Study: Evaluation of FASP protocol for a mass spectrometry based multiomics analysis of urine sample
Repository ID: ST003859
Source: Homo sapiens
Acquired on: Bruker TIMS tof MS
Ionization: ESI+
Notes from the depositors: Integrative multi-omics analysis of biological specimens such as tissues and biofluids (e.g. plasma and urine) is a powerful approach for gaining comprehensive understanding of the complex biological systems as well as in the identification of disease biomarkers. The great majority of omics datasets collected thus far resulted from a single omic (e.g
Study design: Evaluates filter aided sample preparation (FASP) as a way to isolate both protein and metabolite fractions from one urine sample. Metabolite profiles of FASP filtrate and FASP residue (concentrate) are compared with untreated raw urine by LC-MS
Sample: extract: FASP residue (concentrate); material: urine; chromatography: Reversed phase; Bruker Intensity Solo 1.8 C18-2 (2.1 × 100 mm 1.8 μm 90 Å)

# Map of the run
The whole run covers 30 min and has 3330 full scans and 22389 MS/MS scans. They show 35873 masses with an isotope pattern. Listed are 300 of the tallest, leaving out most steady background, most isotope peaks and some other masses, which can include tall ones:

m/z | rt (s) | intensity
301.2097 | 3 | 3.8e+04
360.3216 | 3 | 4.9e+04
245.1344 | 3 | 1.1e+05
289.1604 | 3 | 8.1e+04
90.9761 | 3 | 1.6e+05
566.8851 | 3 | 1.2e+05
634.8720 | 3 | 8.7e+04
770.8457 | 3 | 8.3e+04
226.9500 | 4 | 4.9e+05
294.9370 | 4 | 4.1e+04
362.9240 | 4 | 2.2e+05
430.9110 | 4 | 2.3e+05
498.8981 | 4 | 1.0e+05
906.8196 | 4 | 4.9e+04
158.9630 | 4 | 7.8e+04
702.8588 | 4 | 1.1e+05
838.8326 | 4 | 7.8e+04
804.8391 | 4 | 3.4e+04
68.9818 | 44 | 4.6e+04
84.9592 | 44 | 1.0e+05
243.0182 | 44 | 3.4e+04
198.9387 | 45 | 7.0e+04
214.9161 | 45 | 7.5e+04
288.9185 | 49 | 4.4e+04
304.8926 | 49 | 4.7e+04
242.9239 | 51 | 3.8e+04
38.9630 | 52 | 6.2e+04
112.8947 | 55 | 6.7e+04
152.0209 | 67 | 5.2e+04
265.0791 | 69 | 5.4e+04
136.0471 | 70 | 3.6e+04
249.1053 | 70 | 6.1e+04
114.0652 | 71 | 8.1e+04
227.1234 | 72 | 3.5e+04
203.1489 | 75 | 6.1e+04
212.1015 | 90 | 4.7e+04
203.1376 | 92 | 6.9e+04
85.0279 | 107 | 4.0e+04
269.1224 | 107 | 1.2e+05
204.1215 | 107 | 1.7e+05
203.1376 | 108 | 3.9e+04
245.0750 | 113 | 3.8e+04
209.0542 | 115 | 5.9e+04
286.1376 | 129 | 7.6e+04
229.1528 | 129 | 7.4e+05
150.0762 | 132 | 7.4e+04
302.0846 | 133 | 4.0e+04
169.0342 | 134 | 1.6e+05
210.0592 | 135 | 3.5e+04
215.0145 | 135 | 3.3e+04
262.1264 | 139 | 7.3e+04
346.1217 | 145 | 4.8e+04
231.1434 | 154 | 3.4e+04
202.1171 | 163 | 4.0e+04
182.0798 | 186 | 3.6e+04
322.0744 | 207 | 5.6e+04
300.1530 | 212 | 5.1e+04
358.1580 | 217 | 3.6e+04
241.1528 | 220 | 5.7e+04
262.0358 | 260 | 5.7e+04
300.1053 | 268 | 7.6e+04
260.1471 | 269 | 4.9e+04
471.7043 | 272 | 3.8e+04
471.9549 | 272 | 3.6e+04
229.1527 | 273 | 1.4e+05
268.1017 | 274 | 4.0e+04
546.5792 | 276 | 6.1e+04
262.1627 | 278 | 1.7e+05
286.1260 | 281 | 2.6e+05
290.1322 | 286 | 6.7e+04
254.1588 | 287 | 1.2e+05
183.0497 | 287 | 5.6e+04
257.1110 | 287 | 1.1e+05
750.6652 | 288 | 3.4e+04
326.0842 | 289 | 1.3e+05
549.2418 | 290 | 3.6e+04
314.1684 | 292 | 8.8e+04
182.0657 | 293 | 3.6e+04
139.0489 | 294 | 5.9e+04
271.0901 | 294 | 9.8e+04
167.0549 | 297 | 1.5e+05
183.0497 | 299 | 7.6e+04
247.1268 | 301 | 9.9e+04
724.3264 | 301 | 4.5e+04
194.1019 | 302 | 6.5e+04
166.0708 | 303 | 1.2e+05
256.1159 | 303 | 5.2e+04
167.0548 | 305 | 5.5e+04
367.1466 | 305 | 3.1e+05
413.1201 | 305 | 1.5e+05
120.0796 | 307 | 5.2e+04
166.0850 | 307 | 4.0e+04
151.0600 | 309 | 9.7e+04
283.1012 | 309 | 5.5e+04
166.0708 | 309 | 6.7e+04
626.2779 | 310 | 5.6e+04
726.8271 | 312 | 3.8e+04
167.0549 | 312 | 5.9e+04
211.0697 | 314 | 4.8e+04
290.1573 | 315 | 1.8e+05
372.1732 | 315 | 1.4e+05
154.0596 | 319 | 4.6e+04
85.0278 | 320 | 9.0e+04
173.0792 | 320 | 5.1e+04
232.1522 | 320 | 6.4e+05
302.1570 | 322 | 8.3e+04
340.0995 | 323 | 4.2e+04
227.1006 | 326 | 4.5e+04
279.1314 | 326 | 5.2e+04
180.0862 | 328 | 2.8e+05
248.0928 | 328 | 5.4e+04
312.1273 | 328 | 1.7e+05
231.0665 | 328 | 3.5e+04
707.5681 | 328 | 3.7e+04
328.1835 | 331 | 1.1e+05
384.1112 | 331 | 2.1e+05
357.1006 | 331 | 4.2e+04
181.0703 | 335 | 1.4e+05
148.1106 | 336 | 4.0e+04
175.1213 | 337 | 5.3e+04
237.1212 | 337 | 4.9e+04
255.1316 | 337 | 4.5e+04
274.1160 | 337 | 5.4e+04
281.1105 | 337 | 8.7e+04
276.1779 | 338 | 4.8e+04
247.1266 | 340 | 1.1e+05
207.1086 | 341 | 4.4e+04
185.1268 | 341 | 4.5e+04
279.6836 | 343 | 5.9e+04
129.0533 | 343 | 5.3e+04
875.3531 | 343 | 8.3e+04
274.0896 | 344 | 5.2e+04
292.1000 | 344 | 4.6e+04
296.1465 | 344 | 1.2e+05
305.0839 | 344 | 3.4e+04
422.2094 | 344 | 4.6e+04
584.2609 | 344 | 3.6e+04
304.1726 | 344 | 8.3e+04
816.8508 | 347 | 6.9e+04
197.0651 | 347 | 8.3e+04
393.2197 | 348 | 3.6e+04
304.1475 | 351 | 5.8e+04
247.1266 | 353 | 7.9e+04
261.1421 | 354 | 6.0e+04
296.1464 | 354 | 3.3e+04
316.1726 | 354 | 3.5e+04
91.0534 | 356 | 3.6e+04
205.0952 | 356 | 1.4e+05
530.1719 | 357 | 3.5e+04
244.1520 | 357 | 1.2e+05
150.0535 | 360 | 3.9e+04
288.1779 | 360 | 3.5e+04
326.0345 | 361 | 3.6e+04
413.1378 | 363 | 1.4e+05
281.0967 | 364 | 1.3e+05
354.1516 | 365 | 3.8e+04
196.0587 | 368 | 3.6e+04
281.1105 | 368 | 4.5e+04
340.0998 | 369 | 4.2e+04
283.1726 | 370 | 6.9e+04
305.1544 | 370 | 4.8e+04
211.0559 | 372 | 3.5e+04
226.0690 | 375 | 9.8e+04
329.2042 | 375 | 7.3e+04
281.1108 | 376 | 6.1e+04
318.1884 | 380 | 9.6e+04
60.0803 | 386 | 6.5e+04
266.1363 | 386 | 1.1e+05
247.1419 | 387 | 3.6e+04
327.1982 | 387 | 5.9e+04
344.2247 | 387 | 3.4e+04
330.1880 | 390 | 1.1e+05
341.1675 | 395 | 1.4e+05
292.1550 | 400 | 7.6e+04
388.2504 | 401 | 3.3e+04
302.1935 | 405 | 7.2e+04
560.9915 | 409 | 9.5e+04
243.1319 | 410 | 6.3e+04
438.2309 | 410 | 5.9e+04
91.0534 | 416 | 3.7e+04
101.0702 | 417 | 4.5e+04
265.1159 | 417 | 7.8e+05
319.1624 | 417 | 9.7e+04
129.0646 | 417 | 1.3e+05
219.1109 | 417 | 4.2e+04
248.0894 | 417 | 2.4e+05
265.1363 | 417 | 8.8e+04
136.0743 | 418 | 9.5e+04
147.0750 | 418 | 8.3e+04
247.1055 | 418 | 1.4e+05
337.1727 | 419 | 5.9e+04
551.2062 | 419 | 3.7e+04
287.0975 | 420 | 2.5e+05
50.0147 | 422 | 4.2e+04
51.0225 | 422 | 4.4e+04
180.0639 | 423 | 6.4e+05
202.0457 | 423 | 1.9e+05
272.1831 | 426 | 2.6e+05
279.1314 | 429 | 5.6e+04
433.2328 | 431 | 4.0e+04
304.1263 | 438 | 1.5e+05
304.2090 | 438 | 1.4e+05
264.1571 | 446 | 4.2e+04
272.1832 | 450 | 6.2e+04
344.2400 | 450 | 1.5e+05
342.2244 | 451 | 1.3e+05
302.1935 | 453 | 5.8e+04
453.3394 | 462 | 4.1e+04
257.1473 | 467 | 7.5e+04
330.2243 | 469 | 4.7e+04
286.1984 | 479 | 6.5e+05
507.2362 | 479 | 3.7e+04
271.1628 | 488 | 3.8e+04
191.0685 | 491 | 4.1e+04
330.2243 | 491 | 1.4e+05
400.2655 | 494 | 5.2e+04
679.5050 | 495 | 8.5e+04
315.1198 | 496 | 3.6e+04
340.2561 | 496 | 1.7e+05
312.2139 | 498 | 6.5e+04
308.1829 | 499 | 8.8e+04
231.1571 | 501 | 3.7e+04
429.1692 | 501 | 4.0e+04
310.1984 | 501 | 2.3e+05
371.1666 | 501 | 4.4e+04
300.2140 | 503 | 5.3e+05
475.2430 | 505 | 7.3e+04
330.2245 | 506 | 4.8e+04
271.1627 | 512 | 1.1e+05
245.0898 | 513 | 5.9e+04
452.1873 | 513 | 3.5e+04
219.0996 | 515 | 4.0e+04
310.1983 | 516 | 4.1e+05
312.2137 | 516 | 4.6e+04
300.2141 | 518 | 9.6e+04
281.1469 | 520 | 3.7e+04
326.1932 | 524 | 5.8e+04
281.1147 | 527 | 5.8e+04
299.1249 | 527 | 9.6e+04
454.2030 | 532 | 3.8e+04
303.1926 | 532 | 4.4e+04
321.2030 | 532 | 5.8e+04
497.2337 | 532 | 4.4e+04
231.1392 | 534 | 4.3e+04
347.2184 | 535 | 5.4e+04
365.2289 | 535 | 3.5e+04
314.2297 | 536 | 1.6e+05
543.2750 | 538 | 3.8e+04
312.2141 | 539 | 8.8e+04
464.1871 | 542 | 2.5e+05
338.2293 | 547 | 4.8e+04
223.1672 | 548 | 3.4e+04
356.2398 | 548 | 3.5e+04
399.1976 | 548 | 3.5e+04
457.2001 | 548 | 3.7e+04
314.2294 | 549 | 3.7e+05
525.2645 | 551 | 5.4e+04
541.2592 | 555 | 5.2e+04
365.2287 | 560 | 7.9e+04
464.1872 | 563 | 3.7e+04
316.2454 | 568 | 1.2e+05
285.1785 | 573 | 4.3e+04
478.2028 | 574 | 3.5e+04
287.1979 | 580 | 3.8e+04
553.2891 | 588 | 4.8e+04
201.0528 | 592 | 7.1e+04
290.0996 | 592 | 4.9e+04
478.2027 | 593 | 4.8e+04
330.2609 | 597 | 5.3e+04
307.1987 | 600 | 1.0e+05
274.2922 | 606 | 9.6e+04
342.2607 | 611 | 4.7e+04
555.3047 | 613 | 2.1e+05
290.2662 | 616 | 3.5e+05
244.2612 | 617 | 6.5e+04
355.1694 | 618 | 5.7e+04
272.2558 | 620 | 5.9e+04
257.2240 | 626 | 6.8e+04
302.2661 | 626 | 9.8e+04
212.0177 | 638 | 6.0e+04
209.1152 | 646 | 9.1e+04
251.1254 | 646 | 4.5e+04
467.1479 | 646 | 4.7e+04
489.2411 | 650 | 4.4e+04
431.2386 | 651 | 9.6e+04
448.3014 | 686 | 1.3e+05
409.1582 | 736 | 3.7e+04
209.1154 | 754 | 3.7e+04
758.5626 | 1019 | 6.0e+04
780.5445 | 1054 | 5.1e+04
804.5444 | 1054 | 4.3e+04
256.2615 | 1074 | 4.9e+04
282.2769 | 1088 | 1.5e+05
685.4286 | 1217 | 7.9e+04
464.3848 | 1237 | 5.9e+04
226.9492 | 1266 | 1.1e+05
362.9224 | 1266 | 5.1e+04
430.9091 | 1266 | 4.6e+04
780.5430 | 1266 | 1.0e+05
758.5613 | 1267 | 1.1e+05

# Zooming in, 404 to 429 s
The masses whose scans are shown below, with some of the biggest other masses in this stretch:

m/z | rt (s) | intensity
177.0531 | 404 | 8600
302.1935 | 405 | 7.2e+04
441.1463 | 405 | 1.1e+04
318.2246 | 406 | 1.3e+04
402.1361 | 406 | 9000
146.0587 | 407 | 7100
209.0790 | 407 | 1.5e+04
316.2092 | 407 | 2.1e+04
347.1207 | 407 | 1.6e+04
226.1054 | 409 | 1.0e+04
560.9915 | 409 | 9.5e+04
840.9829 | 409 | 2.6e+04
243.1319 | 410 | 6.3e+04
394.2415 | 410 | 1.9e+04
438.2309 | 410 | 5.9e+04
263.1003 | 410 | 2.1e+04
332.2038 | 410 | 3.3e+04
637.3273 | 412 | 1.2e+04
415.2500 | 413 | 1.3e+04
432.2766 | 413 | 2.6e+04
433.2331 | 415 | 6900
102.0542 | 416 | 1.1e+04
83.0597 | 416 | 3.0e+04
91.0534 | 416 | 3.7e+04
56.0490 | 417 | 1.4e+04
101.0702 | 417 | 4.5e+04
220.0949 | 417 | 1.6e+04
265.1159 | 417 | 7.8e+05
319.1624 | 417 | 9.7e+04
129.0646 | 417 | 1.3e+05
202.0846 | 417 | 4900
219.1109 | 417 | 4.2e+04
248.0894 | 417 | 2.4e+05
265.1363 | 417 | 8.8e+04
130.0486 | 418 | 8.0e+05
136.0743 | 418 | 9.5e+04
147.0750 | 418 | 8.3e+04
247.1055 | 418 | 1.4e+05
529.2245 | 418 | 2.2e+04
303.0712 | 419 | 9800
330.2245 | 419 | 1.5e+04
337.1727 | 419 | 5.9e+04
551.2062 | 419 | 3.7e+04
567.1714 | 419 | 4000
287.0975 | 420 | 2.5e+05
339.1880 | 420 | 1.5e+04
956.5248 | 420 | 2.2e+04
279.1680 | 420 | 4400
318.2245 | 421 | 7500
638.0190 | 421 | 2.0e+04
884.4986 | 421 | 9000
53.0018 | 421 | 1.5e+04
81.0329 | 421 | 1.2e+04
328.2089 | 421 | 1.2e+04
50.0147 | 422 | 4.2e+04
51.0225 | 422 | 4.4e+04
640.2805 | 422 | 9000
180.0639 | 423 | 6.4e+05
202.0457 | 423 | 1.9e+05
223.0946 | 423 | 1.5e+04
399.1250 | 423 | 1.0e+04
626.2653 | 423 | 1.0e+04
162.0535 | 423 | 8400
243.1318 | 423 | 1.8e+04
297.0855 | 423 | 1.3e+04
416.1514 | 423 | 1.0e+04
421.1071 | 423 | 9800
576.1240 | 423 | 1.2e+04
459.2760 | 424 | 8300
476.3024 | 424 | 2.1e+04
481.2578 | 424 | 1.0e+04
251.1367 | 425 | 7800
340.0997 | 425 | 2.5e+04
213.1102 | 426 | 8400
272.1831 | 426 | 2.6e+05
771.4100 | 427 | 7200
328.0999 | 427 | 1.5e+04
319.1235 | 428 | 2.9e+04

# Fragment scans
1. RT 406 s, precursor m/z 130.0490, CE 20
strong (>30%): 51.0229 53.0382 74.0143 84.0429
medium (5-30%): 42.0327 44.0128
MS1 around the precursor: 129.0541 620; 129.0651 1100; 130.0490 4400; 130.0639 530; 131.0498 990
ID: Fragments with one fitting formula: 53.0382 C4H5+, 51.0229 C4H3+.

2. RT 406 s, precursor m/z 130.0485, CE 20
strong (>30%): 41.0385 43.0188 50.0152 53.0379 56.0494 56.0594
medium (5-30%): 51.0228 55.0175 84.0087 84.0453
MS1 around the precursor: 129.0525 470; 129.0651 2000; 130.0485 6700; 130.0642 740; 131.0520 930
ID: Ion formula C5H8NO3+; adduct and structure open. Possibly formed in the source.
Annotated peaks: 41.0385 = C3H5+; 50.0152 = C4H2+•; 51.0228 = C4H3+; 53.0379 = C4H5+; 55.0175 = C3H3O+; 56.0494 = C3H6N+

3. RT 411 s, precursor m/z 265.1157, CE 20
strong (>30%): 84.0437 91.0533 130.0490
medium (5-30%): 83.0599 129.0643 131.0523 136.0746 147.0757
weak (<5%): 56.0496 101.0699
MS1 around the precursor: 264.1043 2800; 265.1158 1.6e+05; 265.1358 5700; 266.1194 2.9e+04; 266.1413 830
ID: Level 2: Phenylacetylglutamine | C13H16N2O4 | [M+H]+ | NC(=O)CCC(NC(=O)Cc1ccccc1)C(=O)O. (Organic acids and derivatives / Carboxylic acids and derivatives).
Annotated peaks: 56.0496 = C3H6N+; 83.0599 = C4H7N2+; 84.0437 = C4H6NO+; 91.0533 = C7H7+ benzyl/tropylium; 101.0699 = C4H9N2O+; 129.0643 = C5H9N2O2+; 130.0490 = C5H8NO3+ from *C(CCC(N)=O)C(=O)O; 136.0746 = C8H10NO+ from *NC(=O)Cc1ccccc1; 147.0757 = C5H11N2O3+ from *NC(CCC(N)=O)C(=O)O

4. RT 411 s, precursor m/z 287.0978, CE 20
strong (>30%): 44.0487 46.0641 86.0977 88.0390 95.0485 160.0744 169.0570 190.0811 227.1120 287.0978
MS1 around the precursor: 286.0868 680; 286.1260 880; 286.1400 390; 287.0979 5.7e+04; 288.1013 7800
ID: [M+Na]+ of C13H16N2O4: Phenylacetylglutamine, NC(=O)CCC(NC(=O)Cc1ccccc1)C(=O)O, or an isomer much like it. Likely class: Carboxylic acids and derivatives. This scan alone may not settle the call.
Ranked candidates for C13H16N2O4 [M+Na]+: 0.39 Phenylacetylglutamine, NC(=O)CCC(NC(=O)Cc1ccccc1)C(=O)O; 0.61 something else
Annotated peaks: 44.0487 = C2H6N+; 46.0641 = C2H8N+; 88.0390 = C3H6NO2+; 95.0485 = C6H7O+; 160.0744 = C10H10NO+; 169.0570 = C5H10N2NaO3+; 287.0978 = C13H16N2NaO4+ precursor

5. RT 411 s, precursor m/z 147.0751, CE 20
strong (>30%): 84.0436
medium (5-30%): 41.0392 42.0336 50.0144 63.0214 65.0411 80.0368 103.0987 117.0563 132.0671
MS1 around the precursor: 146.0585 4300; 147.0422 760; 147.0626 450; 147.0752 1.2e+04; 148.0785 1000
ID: Comes out with scan 3, whose fragments include this mass, so it may be a piece broken off in the ion source. Going by this scan only: [M+H]+ of C5H10N2O3; best candidate, uncertain: Glutamine, NC(=O)CCC(N)C(=O)O.
Ranked candidates for C5H10N2O3 [M+H]+: 0.52 Glutamine, NC(=O)CCC(N)C(=O)O; 0.48 something else
Annotated peaks: 41.0392 = C3H5+; 42.0336 = C2H4N+; 50.0144 = C4H2+•; 80.0368 = C4H4N2+•; 84.0436 = C4H6NO+

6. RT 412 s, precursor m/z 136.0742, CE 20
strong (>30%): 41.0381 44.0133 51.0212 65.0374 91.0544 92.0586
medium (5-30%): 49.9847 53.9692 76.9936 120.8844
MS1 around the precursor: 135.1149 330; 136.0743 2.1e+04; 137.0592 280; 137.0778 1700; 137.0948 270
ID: Comes out with scan 3, which has this ion among its fragments, so it may be a piece broken off in the ion source. Going by this scan only: Ion formula C8H10NO+; adduct and structure open.
Annotated peaks: 41.0381 = C3H5+; 44.0133 = CH2NO+; 65.0374 = C5H5+; 91.0544 = C7H7+

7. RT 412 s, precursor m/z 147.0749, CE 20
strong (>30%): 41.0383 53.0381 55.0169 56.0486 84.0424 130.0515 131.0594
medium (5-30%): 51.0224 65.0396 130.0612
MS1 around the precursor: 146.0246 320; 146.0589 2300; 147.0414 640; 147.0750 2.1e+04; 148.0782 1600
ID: Appears at about the same time as scan 3, whose fragments include this mass, so it may be a piece broken off in the ion source. Going by this scan only: Ion formula C5H11N2O3+; adduct and structure open.
Ranked candidates: 0.13 Pyroglutamic acid, O=C1CCC(C(=O)O)N1 as [M+NH4]+; 0.05 Glutamine, NC(=O)CCC(N)C(=O)O as [M+H]+; 0.82 something else
Annotated peaks: 41.0383 = C3H5+; 51.0224 = C4H3+; 53.0381 = C4H5+; 55.0169 = C3H3O+; 56.0486 = C3H6N+

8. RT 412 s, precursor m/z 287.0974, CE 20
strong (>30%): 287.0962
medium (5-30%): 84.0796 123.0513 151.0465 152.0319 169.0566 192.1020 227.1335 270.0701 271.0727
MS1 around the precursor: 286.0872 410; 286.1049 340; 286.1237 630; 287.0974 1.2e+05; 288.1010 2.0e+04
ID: Fragments with one fitting formula: 84.0796 C5H10N+. Possible markers: 84.0796 (lysine or pipecolate immonium).

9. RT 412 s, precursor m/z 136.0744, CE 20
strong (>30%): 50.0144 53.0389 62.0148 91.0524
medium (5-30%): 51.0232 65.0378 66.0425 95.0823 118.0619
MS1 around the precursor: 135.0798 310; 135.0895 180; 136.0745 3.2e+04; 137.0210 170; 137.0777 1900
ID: Appears at about the same time as scan 3, whose fragments include this mass, so it may be a piece broken off in the ion source. From this scan alone: Ion formula C8H10NO+; adduct and structure open.

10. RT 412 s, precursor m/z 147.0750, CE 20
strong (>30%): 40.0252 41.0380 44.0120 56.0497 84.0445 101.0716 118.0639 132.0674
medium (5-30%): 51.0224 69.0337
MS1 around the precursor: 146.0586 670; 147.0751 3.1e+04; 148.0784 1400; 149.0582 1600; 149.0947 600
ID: Elutes with scan 3, which has this ion among its fragments, so it may be a piece formed before the scan. Without that clue: Likely formula C5H10N2O3 ([M+H]+, ion C5H11N2O3+).
Ranked candidates for C5H10N2O3 [M+H]+: 0.11 Glutamine, NC(=O)CCC(N)C(=O)O; 0.89 something else
Annotated peaks: 41.0380 = C3H5+; 44.0120 = CH2NO+; 51.0224 = C4H3+; 56.0497 = C3H6N+; 69.0337 = C4H5O+; 84.0445 = C4H6NO+

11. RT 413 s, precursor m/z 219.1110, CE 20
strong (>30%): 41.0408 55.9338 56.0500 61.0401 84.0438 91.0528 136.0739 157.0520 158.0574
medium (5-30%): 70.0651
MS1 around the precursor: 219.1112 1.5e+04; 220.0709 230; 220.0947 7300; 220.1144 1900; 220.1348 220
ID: Best ion formula, uncertain: C12H15N2O2+.
Annotated peaks: 56.0500 = C3H6N+; 70.0651 = C4H8N+; 84.0438 = C4H6NO+; 91.0528 = C7H7+; 136.0739 = C8H10NO+; 157.0520 = C10H7NO+•

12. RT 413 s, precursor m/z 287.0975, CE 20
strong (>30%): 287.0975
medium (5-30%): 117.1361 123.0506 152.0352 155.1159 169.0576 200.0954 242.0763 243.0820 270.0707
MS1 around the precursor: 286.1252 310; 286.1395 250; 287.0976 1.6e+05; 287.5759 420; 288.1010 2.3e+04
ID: [M+Na]+ of C13H16N2O4: Phenylacetylglutamine, NC(=O)CCC(NC(=O)Cc1ccccc1)C(=O)O, or an isomer much like it.

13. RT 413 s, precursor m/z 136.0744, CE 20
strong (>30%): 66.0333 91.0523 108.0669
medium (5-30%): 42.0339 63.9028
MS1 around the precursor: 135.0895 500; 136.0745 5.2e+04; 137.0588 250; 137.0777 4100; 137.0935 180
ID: Appears at about the same time as scan 3, whose fragments include this mass, so it may be a piece broken off in the ion source. Going by this scan only: Best ion formula, uncertain: C8H10NO+. Much of the strong signal is not assigned to this ion.

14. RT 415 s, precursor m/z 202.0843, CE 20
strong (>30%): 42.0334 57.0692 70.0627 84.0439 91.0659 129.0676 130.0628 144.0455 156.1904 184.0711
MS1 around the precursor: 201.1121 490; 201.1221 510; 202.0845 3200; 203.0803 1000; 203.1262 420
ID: Fragments with one fitting formula: 84.0439 C4H6NO+, 57.0692 C4H9+, 42.0334 C2H4N+. Possible markers: 84.0439 (glutamate or glutamine fragment).

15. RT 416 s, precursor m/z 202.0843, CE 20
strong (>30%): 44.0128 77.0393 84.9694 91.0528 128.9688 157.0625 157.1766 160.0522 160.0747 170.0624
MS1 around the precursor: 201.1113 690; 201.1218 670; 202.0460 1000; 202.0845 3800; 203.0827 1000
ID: Best ion formula, uncertain: C12H12NO2+.

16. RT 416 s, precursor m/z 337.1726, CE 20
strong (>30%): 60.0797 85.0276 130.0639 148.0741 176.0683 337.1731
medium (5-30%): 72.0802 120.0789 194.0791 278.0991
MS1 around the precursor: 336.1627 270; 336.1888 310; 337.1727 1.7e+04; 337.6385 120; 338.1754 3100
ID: Best ion formula, uncertain: C17H25N2O5+.
Annotated peaks: 60.0797 = C3H10N+; 72.0802 = C4H10N+; 85.0276 = C4H5O2+; 130.0639 = C9H8N+; 148.0741 = C9H10NO+; 176.0683 = C10H10NO2+; 194.0791 = C10H12NO3+; 337.1731 = C17H25N2O5+ precursor

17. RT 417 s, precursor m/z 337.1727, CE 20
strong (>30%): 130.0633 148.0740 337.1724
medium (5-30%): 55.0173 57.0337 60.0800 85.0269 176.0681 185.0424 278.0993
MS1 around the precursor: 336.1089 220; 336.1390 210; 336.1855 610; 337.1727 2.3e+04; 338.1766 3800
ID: Best ion formula, uncertain: C17H25N2O5+.
Annotated peaks: 55.0173 = C3H3O+; 57.0337 = C3H5O+; 60.0800 = C3H10N+; 85.0269 = C4H5O2+; 130.0633 = C9H8N+; 148.0740 = C9H10NO+; 185.0424 = C8H9O5+; 278.0993 = C14H16NO5+; 337.1724 = C17H25N2O5+ precursor

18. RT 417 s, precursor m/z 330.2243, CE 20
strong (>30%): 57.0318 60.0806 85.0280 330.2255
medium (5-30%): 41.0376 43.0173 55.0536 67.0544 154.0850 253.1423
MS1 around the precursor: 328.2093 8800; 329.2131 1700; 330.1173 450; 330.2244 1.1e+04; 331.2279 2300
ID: [M+H]+ of CAR 10:1;O, C17H31NO5 (rule-based lipid annotation).
Annotated peaks: 41.0376 = C3H5+; 43.0173 = C2H3O+; 55.0536 = C4H7+; 60.0806 = C3H10N+; 67.0544 = C5H7+; 85.0280 = C4H5O2+; 154.0850 = C8H12NO2+; 253.1423 = C14H21O4+; 330.2255 = C17H32NO5+ precursor

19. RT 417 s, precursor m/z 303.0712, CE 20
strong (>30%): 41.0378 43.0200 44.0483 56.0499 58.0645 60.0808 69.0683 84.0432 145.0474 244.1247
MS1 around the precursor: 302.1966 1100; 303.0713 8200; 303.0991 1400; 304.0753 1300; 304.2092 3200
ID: Appears at about the same time as scan 3, and together they fit one molecule, C13H16N2O4, as [M+H]+ there and [M+K]+ here. That would make the ion C13H16KN2O4+.

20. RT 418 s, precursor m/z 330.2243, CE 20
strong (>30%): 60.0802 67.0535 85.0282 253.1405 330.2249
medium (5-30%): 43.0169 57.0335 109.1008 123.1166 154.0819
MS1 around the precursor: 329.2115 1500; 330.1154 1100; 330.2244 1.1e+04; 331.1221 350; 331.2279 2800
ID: [M+H]+ of CAR 10:1;O, C17H31NO5 (rule-based lipid annotation).
Annotated peaks: 43.0169 = C2H3O+; 57.0335 = C3H5O+; 60.0802 = C3H10N+; 67.0535 = C5H7+; 85.0282 = C4H5O2+; 109.1008 = C8H13+; 123.1166 = C9H15+; 330.2249 = C17H32NO5+ precursor

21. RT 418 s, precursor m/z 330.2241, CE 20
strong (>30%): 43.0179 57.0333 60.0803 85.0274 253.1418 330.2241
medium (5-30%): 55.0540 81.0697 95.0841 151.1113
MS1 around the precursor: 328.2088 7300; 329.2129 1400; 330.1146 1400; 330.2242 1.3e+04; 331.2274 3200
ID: Lipid: CAR 10:1;O (C17H31NO5, [M+H]+).
Annotated peaks: 43.0179 = C2H3O+; 55.0540 = C4H7+; 57.0333 = C3H5O+; 60.0803 = C3H10N+; 81.0697 = C6H9+; 85.0274 = C4H5O2+; 95.0841 = C7H11+; 151.1113 = C10H15O+; 253.1418 = C14H21O4+; 330.2241 = C17H32NO5+ precursor

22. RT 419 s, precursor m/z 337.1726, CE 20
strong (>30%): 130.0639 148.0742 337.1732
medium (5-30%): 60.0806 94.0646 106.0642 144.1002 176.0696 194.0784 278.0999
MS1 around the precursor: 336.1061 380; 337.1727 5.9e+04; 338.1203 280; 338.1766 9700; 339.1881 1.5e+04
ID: Best ion formula, uncertain: C17H25N2O5+.
Annotated peaks: 60.0806 = C3H10N+; 94.0646 = C6H8N+; 106.0642 = C7H8N+; 130.0639 = C9H8N+; 144.1002 = C7H14NO2+; 148.0742 = C9H10NO+; 176.0696 = C10H10NO2+; 278.0999 = C14H16NO5+; 337.1732 = C17H25N2O5+ precursor

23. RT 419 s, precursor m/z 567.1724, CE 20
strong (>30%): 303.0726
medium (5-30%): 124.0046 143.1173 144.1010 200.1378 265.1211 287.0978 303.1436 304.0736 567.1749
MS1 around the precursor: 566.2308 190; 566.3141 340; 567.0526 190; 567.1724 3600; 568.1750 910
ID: Fragments with one fitting formula: 144.1010 C7H14NO2+, 143.1173 C7H15N2O+.

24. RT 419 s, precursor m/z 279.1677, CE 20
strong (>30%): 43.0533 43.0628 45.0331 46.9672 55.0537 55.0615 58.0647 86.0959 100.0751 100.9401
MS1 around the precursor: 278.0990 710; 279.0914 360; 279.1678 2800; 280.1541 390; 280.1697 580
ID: Best ion formula, uncertain: C15H23N2O3+.
Ranked candidates for C15H22N2O3 [M+H]+: 0.46 tolycaine, CCN(CC)CC(=O)Nc1c(C)cccc1C(=O)OC; 0.03 CCN(CC)CC(=O)Nc1c(C)cc(C)cc1C(=O)O (in silico); 0.51 something else
Annotated peaks: 43.0533 = C3H7+; 45.0331 = C2H5O+; 55.0537 = C4H7+; 58.0647 = C3H8N+; 86.0959 = C5H12N+; 100.0751 = C5H10NO+

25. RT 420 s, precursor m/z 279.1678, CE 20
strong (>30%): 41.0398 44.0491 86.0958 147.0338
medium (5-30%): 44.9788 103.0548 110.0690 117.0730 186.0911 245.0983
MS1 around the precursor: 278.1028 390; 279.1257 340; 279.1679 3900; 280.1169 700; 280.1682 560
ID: Best ion formula, uncertain: C15H23N2O3+.

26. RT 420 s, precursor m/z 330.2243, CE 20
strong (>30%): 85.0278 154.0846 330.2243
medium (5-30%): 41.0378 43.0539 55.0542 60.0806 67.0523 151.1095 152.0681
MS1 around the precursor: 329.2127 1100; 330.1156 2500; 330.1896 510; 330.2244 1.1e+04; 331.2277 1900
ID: Fragments are those of a acylcarnitine. Mass fits CAR 10:1;O, C17H31NO5, as [M+H]+.
Annotated peaks: 41.0378 = C3H5+; 43.0539 = C3H7+; 55.0542 = C4H7+; 60.0806 = C3H10N+; 85.0278 = C4H5O2+; 154.0846 = C8H12NO2+; 330.2243 = C17H32NO5+ precursor

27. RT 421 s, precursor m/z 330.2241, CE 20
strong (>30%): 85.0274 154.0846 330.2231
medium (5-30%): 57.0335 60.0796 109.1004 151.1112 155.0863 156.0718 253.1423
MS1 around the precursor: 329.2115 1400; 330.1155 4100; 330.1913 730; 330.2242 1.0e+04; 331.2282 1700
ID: CAR 10:1;O, C17H31NO5, [M+H]+; acylcarnitine by its class-specific fragments.
Annotated peaks: 57.0335 = C3H5O+; 60.0796 = C3H10N+; 85.0274 = C4H5O2+; 109.1004 = C8H13+; 151.1112 = C10H15O+; 154.0846 = C8H12NO2+; 253.1423 = C14H21O4+; 330.2231 = C17H32NO5+ precursor

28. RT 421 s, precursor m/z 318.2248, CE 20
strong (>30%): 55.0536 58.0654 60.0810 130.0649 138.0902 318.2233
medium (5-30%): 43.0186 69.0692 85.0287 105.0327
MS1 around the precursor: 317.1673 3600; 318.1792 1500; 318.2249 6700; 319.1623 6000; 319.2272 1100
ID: Fragments with one fitting formula: 69.0692 C5H9+, 55.0536 C4H7+.

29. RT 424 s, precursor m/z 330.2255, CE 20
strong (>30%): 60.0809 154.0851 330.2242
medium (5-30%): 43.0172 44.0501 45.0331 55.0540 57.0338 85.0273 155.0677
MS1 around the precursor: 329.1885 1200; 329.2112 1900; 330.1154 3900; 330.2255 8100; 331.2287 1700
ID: Best ion formula, uncertain: C17H32NO5+. This scan alone may not settle the call.
Annotated peaks: 43.0172 = C2H3O+; 44.0501 = C2H6N+; 45.0331 = C2H5O+; 55.0540 = C4H7+; 57.0338 = C3H5O+; 60.0809 = C3H10N+; 85.0273 = C4H5O2+; 154.0851 = C8H12NO2+; 330.2242 = C17H32NO5+ precursor

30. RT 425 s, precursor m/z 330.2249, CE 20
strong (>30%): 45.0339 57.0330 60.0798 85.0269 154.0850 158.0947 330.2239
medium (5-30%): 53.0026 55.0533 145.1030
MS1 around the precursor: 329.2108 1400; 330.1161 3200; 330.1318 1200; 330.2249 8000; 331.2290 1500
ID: Best ion formula, uncertain: C17H32NO5+. This scan alone may not settle the call.
Annotated peaks: 45.0339 = C2H5O+; 53.0026 = C3HO+; 55.0533 = C4H7+; 57.0330 = C3H5O+; 60.0798 = C3H10N+; 85.0269 = C4H5O2+; 154.0850 = C8H12NO2+; 158.0947 = C11H12N+; 330.2239 = C17H32NO5+ precursor

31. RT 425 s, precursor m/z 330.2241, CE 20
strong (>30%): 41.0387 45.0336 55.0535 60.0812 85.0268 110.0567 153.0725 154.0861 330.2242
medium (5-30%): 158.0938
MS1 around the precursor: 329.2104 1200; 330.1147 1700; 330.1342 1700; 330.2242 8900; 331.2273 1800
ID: Fragments are those of a acylcarnitine. Mass fits CAR 10:1;O, C17H31NO5, as [M+H]+.
Annotated peaks: 41.0387 = C3H5+; 45.0336 = C2H5O+; 55.0535 = C4H7+; 60.0812 = C3H10N+; 154.0861 = C8H12NO2+; 330.2242 = C17H32NO5+ precursor

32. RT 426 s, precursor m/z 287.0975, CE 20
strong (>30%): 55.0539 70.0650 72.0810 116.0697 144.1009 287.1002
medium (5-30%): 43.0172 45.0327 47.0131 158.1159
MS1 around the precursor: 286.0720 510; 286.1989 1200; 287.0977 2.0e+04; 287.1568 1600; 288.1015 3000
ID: Candidate ion formulas, none certain: C13H16N2NaO4+, score 0.19. Fragments with one fitting formula: 144.1009 C7H14NO2+, 116.0697 C5H10NO2+, 70.0650 C4H8N+, 55.0539 C4H7+, 45.0327 C2H5O+, 43.0172 C2H3O+. Possible markers: 70.0650 (proline immonium).

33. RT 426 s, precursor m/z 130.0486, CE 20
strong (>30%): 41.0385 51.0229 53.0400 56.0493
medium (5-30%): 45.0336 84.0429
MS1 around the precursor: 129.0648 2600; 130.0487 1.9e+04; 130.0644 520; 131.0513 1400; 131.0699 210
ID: This mass peaks at the same time as that of scan 3, which has this ion among its fragments, so it may be a piece broken off in the ion source. From this scan alone: Ion formula C5H8NO3+; adduct and structure open. Likely class: Carboxylic acids and derivatives.
Annotated peaks: 41.0385 = C3H5+; 45.0336 = C2H5O+; 51.0229 = C4H3+; 56.0493 = C3H6N+; 84.0429 = C4H6NO+

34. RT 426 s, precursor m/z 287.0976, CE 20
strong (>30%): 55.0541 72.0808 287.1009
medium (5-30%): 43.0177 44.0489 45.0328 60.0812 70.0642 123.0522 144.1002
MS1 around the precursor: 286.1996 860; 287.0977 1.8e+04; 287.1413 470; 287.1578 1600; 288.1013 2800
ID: Best ion formula, uncertain: C13H16N2NaO4+. This ion alone may not settle the call.
Annotated peaks: 43.0177 = C2H3O+; 44.0489 = C2H6N+; 45.0328 = C2H5O+; 55.0541 = C4H7+; 60.0812 = C3H10N+; 70.0642 = C4H8N+; 72.0808 = C4H10N+; 123.0522 = C4H8N2NaO+; 144.1002 = C7H14NO2+; 287.1009 = C13H16N2NaO4+ precursor

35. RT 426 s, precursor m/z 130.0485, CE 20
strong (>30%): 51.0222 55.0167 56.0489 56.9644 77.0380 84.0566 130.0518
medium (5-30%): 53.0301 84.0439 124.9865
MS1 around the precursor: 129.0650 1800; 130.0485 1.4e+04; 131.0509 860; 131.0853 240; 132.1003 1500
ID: This mass peaks at the same time as that of scan 3, whose fragments include this mass, so it may be a piece broken off in the ion source. Without that clue: Precursor loses CH2O2 to 84.0439, C2H2O3 to 56.0489, C2H5NO2 to 55.0167. Fragments with one fitting formula: 84.0439 C4H6NO+, 77.0380 C6H5+, 56.0489 C3H6N+, 51.0222 C4H3+. Possible markers: 84.0439 (glutamate or glutamine fragment).

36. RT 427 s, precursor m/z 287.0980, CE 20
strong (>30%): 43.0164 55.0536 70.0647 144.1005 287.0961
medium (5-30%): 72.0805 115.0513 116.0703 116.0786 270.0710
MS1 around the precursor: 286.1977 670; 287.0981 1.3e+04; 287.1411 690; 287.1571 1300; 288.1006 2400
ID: Precursor loses NH3 to 270.0710. Fragments with one fitting formula: 144.1005 C7H14NO2+, 116.0703 C5H10NO2+, 72.0805 C4H10N+, 70.0647 C4H8N+, 55.0536 C4H7+. Possible markers: 70.0647 (proline immonium).

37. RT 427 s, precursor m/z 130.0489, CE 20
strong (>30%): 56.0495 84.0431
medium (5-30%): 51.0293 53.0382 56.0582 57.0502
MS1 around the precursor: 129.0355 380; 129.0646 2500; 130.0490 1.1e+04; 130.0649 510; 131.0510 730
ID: This mass peaks at the same time as that of scan 3, whose fragments include this mass, so it may be a piece broken off in the ion source. From this scan alone: Ion formula C5H8NO3+; adduct and structure open.
Ranked candidates for C5H7NO3 [M+H]+: 0.24 Pyroglutamic acid, O=C1CCC(C(=O)O)N1; 0.04 4-Oxoproline, O=C1CNC(C(=O)O)C1; 0.72 something else
Annotated peaks: 53.0382 = C4H5+; 56.0495 = C3H6N+; 84.0431 = C4H6NO+

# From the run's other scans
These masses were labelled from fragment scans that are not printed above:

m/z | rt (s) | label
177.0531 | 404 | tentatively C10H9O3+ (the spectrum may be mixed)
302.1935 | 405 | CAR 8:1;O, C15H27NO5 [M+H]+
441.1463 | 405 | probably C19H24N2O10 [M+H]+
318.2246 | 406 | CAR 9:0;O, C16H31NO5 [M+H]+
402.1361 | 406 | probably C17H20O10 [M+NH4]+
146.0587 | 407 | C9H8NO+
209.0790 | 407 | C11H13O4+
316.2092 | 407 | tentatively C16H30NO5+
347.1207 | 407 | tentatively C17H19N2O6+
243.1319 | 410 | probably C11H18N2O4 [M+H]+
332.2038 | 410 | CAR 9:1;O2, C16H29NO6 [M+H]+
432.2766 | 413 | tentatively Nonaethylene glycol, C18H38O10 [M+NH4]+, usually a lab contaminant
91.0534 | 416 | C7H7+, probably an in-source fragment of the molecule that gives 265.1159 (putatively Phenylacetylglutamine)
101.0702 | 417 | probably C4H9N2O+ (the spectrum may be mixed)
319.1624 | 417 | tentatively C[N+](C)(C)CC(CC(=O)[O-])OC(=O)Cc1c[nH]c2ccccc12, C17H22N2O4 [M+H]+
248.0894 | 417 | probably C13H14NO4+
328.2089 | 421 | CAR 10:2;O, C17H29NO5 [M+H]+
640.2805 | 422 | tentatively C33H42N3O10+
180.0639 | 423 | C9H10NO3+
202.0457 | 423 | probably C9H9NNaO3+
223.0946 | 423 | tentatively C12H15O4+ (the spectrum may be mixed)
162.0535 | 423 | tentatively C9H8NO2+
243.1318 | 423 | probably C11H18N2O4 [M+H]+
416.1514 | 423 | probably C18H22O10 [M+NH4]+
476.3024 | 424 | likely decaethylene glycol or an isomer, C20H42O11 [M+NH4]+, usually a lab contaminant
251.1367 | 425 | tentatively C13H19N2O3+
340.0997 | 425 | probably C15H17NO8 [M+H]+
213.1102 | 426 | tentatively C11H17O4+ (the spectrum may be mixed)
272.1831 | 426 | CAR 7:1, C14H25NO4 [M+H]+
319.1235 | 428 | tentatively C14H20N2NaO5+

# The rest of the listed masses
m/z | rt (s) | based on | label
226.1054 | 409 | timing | probably [M+H-NH3]+ of the molecule that gives 243.1319 (C11H18N2O4)
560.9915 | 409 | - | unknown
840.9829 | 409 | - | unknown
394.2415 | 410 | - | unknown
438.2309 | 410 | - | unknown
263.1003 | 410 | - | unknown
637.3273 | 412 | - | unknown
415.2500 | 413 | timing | probably [M+H]+ of the molecule that gives 432.2766 (tentatively Nonaethylene glycol), usually a lab contaminant
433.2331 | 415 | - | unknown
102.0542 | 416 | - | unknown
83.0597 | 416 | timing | probably an in-source fragment of the molecule that gives 265.1159 (putatively Phenylacetylglutamine)
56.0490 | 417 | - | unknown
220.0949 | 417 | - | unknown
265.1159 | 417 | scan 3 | putatively Phenylacetylglutamine, C13H16N2O4 [M+H]+
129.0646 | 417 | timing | probably an in-source fragment of the molecule that gives 265.1159 (putatively Phenylacetylglutamine)
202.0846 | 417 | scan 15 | tentatively C12H12NO2+
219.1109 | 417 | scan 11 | tentatively C12H15N2O2+
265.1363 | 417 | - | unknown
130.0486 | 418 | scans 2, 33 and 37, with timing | C5H8NO3+, probably an in-source fragment of the molecule that gives 265.1159 (putatively Phenylacetylglutamine)
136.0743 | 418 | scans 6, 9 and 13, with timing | C8H10NO+, probably an in-source fragment of the molecule that gives 265.1159 (putatively Phenylacetylglutamine)
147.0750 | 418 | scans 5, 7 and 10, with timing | tentatively Glutamine, C5H10N2O3 [M+H]+, though it may just be an in-source fragment of the molecule that gives 265.1159 (putatively Phenylacetylglutamine)
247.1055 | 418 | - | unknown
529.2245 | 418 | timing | probably [2M+H]+ of the molecule that gives 265.1159 (putatively Phenylacetylglutamine)
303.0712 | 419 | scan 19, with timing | probably [M+K]+ of the molecule that gives 265.1159 (putatively Phenylacetylglutamine)
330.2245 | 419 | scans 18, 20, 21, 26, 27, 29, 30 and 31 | CAR 10:1;O, C17H31NO5 [M+H]+
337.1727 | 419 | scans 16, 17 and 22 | tentatively C17H25N2O5+
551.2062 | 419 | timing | probably [2M+Na]+ of the molecule that gives 265.1159 (putatively Phenylacetylglutamine)
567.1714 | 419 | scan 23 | unknown
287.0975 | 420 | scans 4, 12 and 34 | likely Phenylacetylglutamine or an isomer, C13H16N2O4 [M+Na]+
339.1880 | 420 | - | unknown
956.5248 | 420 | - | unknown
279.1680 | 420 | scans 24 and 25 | tentatively C15H23N2O3+
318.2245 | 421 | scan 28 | unknown
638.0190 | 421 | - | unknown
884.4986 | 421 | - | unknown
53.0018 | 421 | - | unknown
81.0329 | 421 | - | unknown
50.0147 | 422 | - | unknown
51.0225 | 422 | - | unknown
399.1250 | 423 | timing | probably [M+H]+ of the molecule that gives 416.1514 (C18H22O10)
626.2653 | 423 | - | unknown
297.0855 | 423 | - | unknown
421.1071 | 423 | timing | probably [M+Na]+ of the molecule that gives 416.1514 (C18H22O10)
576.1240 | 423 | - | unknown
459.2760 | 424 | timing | probably [M+H]+ of the molecule that gives 476.3024 (likely decaethylene glycol or an isomer), usually a lab contaminant
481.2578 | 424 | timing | probably [M+Na]+ of the molecule that gives 476.3024 (likely decaethylene glycol or an isomer), usually a lab contaminant
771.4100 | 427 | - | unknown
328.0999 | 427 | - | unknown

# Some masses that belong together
- At 410 s, 2 masses probably come from one molecule, C11H18N2O4: 243.1319 [M+H]+ and 226.1054 [M+H-NH3]+.
- At 413 s, 2 masses probably come from one molecule, tentatively Nonaethylene glycol (C18H38O10), usually a lab contaminant: 432.2766 [M+NH4]+ and 415.2500 [M+H]+.
- At 417 s, 9 masses probably come from one molecule, putatively Phenylacetylglutamine (C13H16N2O4): 265.1159 [M+H]+, 303.0712 [M+K]+, 529.2245 [2M+H]+, 551.2062 [2M+Na]+, 83.0597 fragment, 91.0534 fragment, 129.0646 fragment, 130.0486 fragment and 136.0743 fragment.
- At 423 s, 3 masses probably come from one molecule, C18H22O10: 416.1514 [M+NH4]+, 399.1250 [M+H]+ and 421.1071 [M+Na]+.
- At 424 s, 3 masses probably come from one molecule, likely decaethylene glycol or an isomer (C20H42O11), usually a lab contaminant: 476.3024 [M+NH4]+, 459.2760 [M+H]+ and 481.2578 [M+Na]+.